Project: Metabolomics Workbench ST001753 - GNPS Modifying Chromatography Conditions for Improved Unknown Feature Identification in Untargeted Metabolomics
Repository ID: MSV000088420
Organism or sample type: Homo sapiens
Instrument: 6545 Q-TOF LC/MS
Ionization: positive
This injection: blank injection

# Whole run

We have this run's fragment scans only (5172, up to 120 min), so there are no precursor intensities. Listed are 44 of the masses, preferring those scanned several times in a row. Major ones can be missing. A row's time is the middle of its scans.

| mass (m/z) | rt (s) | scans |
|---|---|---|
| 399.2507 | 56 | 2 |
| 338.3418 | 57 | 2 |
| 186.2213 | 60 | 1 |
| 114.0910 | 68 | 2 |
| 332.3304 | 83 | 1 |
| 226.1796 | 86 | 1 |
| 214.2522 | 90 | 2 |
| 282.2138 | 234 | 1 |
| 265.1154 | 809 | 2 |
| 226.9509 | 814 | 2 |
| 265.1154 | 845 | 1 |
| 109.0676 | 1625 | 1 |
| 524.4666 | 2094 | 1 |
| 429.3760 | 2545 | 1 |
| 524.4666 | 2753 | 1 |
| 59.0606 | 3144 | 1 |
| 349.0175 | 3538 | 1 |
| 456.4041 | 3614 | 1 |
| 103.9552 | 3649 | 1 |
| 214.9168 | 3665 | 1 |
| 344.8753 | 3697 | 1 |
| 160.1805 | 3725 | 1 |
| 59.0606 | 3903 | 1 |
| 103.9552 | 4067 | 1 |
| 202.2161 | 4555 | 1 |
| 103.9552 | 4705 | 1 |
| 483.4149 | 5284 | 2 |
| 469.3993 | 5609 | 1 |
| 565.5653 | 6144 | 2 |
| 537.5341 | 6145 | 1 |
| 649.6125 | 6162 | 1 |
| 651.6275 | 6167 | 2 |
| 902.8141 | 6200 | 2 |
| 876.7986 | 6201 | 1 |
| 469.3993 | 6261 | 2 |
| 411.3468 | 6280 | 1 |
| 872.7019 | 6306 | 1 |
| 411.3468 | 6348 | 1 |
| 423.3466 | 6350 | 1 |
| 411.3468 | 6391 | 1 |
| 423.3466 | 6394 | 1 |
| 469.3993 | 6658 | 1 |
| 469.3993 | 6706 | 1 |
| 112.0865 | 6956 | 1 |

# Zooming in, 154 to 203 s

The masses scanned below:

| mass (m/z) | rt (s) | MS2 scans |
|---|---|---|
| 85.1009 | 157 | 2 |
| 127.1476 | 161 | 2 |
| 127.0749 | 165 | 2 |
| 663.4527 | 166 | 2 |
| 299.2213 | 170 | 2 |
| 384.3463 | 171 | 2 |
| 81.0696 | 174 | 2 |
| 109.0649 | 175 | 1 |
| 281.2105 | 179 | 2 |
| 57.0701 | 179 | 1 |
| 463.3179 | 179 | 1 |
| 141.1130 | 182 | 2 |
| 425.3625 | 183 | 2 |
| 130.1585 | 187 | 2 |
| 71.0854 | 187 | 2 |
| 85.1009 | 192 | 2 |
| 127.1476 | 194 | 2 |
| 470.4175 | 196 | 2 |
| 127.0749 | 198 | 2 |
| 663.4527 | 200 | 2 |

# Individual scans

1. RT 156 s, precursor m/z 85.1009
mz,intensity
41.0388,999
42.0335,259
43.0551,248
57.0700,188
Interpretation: Ion formula C6H13+; adduct and structure open. Confidence 0.92.
Candidates for C6H12 [M+H]+, with the chance of each: 4-Methyl-1-pentene, C=CCC(C)C: 15%; not listed: 85%

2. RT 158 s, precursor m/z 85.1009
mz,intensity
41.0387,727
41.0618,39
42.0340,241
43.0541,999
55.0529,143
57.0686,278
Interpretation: Ion formula C6H13+; adduct and structure open. Confidence 0.92.

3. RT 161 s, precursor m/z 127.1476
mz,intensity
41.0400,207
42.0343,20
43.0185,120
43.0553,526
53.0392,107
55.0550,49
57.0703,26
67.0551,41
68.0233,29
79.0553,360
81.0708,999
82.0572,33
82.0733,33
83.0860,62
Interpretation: Ion formula C9H19+; adduct and structure open. Much of the strong signal is not assigned to this ion.

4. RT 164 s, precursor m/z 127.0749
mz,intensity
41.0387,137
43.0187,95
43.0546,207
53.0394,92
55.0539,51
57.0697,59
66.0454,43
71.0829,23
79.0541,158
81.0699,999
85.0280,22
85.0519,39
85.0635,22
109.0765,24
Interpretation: Ion formula C7H11O2+; adduct and structure open. Confidence 1.00.

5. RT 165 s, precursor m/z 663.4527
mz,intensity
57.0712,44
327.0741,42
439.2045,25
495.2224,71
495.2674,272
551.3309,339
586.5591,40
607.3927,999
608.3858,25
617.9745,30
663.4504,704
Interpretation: Assigned ions: 607.3927 C38H56O4P+, 551.3309 C34H48O4P+, 495.2674 C30H40O4P+, 439.2045 C26H32O4P+. Level 3: C42H63O4P | [M+H]+ | Tris(2,4-di-tert-butylphenyl)phosphate or isomer | c1(C(C)(C)C)cc(C(C)(C)C)ccc1OP(=O)(Oc1ccc(C(C)(C)C)cc1C(C)(C)C)Oc1ccc(C(C)(C)C)cc1C(C)(C)C. Compound class: Organic acids and derivatives > Organic phosphoric acids and derivatives.

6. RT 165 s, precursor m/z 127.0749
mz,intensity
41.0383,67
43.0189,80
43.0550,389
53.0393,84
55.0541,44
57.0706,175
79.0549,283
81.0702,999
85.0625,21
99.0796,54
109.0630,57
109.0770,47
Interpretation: Ion formula C7H11O2+; adduct and structure open. Confidence 1.00.

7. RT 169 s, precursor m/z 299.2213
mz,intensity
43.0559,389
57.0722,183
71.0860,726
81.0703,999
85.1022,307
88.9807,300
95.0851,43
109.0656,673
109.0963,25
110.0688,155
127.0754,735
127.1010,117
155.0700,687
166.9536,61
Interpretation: Likely formula C17H30O4 ([M+H]+, ion C17H31O4+). Confidence 0.98.
Candidates for C17H30O4 [M+H]+, with the chance of each: 2-(7-methyloctoxycarbonyl)cyclohexane-1-carboxylic acid, CC(C)CCCCCCOC(=O)C1CCCCC1C(=O)O (in silico): 7%; Mono-isononyl-cyclohexane-1,2-dicarboxylate, CCCCC(C)CCCOC(=O)C1CCCCC1C(=O)O: 5%; not listed: 88%

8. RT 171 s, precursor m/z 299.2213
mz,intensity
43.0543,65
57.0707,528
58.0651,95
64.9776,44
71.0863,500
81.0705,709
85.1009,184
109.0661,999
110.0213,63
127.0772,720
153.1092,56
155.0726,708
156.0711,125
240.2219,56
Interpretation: By mass alone: 85.1009 C6H13+, 81.0705 C6H9+, 71.0863 C5H11+, 58.0651 C3H8N+, 57.0707 C4H9+.

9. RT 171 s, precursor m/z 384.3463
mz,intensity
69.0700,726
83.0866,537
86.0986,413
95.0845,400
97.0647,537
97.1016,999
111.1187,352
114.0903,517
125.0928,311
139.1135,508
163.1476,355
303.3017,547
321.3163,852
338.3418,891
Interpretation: Likely formula C23H45NO3 ([M+H]+, ion C23H46NO3+). Confidence 0.95.
Candidates for C23H45NO3 [M+H]+, with the chance of each: 23-amino-23-oxotricosanoic acid, NC(=O)CCCCCCCCCCCCCCCCCCCCCC(=O)O: 19%; not listed: 81%

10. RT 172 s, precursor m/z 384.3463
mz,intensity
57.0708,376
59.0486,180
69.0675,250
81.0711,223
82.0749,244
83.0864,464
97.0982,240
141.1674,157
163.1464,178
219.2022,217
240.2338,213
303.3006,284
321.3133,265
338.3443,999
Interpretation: Ion formula C23H46NO3+; adduct and structure open. Confidence 0.98.

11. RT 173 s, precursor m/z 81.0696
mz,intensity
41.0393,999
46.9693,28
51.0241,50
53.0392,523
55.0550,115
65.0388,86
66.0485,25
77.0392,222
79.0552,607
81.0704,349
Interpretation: Tentative composition C6H9+. Confidence 0.73.

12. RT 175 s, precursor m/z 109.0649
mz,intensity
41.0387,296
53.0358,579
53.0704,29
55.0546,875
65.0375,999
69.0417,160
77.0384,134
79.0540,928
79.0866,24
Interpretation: Mass differences fit CH2O to 79.0540, CH4O to 77.0384. Tentative composition C7H9O+. Confidence 0.87.

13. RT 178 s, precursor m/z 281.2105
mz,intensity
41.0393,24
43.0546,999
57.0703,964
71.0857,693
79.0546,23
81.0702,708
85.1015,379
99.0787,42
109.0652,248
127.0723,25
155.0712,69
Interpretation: Ion formula C17H29O3+; adduct and structure open. Confidence 0.99.

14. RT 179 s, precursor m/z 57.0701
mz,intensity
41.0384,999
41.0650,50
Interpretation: Ion formula C4H9+; adduct and structure open. Possibly formed in the source. Confidence 0.97.

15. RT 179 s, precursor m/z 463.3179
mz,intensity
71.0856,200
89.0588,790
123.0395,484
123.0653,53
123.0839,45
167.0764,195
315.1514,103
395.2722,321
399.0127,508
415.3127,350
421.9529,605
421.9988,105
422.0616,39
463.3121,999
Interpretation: By mass alone: 89.0588 C4H9O2+, 71.0856 C5H11+. Commonly read as 89.0588 (polyethylene glycol unit), though other structures fit.

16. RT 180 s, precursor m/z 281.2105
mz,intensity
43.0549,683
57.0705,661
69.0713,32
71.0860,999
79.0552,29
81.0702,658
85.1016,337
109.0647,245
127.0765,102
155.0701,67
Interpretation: Ion formula C17H29O3+; adduct and structure open. Confidence 0.99.

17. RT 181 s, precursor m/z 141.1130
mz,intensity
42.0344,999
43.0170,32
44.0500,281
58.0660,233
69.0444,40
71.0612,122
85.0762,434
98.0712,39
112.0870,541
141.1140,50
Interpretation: Fragments: 112.0870 C5H10N3+, 85.0762 C4H9N2+, 42.0344 C2H4N+. Putatively Methenamine (C6H12N4, [M+H]+): C1N2CN3CN1CN(C2)C3. Compound class: Organoheterocyclic compounds / Triazinanes.

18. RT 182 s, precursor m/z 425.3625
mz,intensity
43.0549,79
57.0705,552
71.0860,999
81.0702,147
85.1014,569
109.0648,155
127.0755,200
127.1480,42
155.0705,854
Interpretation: Assigned ions: 155.0705 C8H11O3+, 85.1014 C6H13+, 71.0860 C5H11+. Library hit: DINCH; C26H48O4; [M+H]+; CC(C)CCCCCCOC(=O)C1CCCCC1C(=O)OCCCCCCC(C)C. No standard was run, so an isomer is possible.

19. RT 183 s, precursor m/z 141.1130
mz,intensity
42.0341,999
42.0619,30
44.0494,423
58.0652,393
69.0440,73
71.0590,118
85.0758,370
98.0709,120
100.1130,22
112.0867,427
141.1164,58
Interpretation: Putatively Methenamine (C6H12N4, [M+H]+): C1N2CN3CN(C2)CN1C3 Isomers are not excluded. Class: Organoheterocyclic compounds > Triazinanes.

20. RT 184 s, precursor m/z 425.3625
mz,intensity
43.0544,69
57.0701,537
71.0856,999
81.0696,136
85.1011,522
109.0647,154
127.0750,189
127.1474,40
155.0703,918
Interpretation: Assigned product ions: 155.0703 C8H11O3+, 85.1011 C6H13+, 71.0856 C5H11+, 57.0701 C4H9+. Putatively DINCH (C26H48O4, [M+H]+): CC(C)CCCCCCOC(=O)C1CCCCC1C(=O)OCCCCCCC(C)C Regioisomers cannot be ruled out by MS2.

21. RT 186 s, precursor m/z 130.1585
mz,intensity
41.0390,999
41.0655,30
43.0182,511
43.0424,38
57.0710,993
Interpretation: Ion formula C8H20N+; adduct and structure open. Confidence 0.93. Class: Organonitrogen compounds.

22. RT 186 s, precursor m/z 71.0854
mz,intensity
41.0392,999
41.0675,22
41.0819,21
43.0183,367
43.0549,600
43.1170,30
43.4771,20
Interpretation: Mass differences fit C2H4 to 43.0549. Ion formula C5H11+; adduct and structure open. This scan alone may not settle the call. Confidence 0.98.

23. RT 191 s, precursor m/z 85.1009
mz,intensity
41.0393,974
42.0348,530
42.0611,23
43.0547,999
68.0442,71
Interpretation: Fragments: 43.0547 C3H7+, 41.0393 C3H5+. Ion formula C6H13+; adduct and structure open. Confidence 0.92.

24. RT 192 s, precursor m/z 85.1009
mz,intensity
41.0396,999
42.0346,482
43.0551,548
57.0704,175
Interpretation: Ion formula C6H13+; adduct and structure open. Confidence 0.92.

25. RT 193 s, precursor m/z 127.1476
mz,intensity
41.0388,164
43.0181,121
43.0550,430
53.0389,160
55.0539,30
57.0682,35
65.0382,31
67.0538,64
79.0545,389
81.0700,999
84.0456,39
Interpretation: Ion formula C9H19+; adduct and structure open. Much of the strong signal is not assigned to this ion.

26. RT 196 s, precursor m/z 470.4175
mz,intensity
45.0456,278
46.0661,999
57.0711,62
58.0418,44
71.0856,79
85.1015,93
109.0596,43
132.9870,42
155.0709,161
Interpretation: By mass alone: 155.0709 C8H11O3+, 85.1015 C6H13+, 71.0856 C5H11+, 46.0661 C2H8N+. Ranked ion formulas (unconfirmed): C28H56NO4+ 0.39.

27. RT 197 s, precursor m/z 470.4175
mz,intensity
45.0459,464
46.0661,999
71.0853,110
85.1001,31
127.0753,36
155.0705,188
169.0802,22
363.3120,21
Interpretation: By mass alone: 71.0853 C5H11+, 46.0661 C2H8N+.

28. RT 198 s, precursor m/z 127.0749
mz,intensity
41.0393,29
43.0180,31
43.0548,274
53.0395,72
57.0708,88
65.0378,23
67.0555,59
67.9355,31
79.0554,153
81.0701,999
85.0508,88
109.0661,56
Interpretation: Fragments: 81.0701 C6H9+, 43.0548 C3H7+. Ion formula C7H11O2+; adduct and structure open. Confidence 1.00.

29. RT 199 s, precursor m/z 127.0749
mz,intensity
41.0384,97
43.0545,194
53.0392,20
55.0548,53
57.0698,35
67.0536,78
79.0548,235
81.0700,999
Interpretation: Ion formula C7H11O2+; adduct and structure open. Confidence 1.00.

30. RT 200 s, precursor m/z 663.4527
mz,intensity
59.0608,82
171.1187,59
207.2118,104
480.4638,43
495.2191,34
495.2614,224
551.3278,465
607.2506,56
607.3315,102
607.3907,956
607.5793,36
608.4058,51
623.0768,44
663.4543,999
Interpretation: Mass differences fit C4H8 to 607.3907. Likely Tris(2,4-di-tert-butylphenyl)phosphate, CC(C)(C)c1ccc(OP(=O)(Oc2ccc(C(C)(C)C)cc2C(C)(C)C)Oc2ccc(C(C)(C)C)cc2C(C)(C)C)c(C(C)(C)C)c1 (C42H63O4P, [M+H]+). Confidence 0.73. Class: Organic phosphoric acids and derivatives. This scan alone may not settle the call.
Candidates for C42H63O4P [M+H]+, with the chance of each: Tris(2,4-di-tert-butylphenyl)phosphate, CC(C)(C)c1ccc(OP(=O)(Oc2ccc(C(C)(C)C)cc2C(C)(C)C)Oc2ccc(C(C)(C)C)cc2C(C)(C)C)c(C(C)(C)C)c1: 73%; not listed: 27%

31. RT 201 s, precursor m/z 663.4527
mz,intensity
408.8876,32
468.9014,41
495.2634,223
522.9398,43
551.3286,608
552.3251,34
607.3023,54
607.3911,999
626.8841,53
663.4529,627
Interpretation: Mass differences fit C4H8 to 607.3911. Assigned ions: 607.3911 C38H56O4P+, 551.3286 C34H48O4P+, 495.2634 C30H40O4P+. Likely Tris(2,4-di-tert-butylphenyl)phosphate, CC(C)(C)c1ccc(OP(=O)(Oc2ccc(C(C)(C)C)cc2C(C)(C)C)Oc2ccc(C(C)(C)C)cc2C(C)(C)C)c(C(C)(C)C)c1 (C42H63O4P, [M+H]+). Confidence 0.76. Class: Organic phosphoric acids and derivatives.
Candidates for C42H63O4P [M+H]+, with the chance of each: Tris(2,4-di-tert-butylphenyl)phosphate, CC(C)(C)c1ccc(OP(=O)(Oc2ccc(C(C)(C)C)cc2C(C)(C)C)Oc2ccc(C(C)(C)C)cc2C(C)(C)C)c(C(C)(C)C)c1: 76%; not listed: 24%

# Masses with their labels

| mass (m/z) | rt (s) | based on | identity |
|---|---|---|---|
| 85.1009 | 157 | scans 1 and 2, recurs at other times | C6H13+ (perhaps background, or a peak's tail) |
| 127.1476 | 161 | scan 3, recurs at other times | probably C9H19+ (the spectrum may be mixed) (perhaps background, or a peak's tail) |
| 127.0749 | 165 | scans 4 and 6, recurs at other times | C7H11O2+ (perhaps background, or a peak's tail) |
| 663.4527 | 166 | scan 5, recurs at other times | tentatively Tris(2,4-di-tert-butylphenyl)phosphate or an isomer, C42H63O4P [M+H]+, usually a lab contaminant (perhaps background, or a peak's tail) |
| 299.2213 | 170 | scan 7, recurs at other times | probably C17H30O4 [M+H]+ (perhaps background, or a peak's tail) |
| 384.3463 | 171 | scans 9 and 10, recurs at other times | probably C23H45NO3 [M+H]+ (perhaps background, or a peak's tail) |
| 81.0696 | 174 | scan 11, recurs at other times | tentatively C6H9+ (perhaps background, or a peak's tail) |
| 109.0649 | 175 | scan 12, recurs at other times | tentatively C7H9O+ (perhaps background, or a peak's tail) |
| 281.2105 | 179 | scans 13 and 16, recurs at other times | C17H29O3+ (perhaps background, or a peak's tail) |
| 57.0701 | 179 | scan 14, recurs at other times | probably C4H9+ (perhaps background, or a peak's tail) |
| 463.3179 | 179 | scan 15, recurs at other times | unassigned (perhaps background, or a peak's tail) |
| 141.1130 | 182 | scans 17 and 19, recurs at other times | putatively Methenamine, C6H12N4 [M+H]+, usually a lab contaminant (perhaps background, or a peak's tail) |
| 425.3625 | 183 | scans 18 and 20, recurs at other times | putatively DINCH, C26H48O4 [M+H]+, usually a lab contaminant (perhaps background, or a peak's tail) |
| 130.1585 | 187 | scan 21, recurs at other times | C8H20N+ (perhaps background, or a peak's tail) |
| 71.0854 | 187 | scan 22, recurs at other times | probably C5H11+ (perhaps background, or a peak's tail) |
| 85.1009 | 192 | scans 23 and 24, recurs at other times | C6H13+ (perhaps background, or a peak's tail) |
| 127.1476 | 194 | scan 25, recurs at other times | probably C9H19+ (the spectrum may be mixed) (perhaps background, or a peak's tail) |
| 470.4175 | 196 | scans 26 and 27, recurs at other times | unassigned (perhaps background, or a peak's tail) |
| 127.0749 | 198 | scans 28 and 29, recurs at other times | C7H11O2+ (perhaps background, or a peak's tail) |
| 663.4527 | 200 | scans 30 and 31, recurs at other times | likely Tris(2,4-di-tert-butylphenyl)phosphate, C42H63O4P [M+H]+, usually a lab contaminant (perhaps background, or a peak's tail) |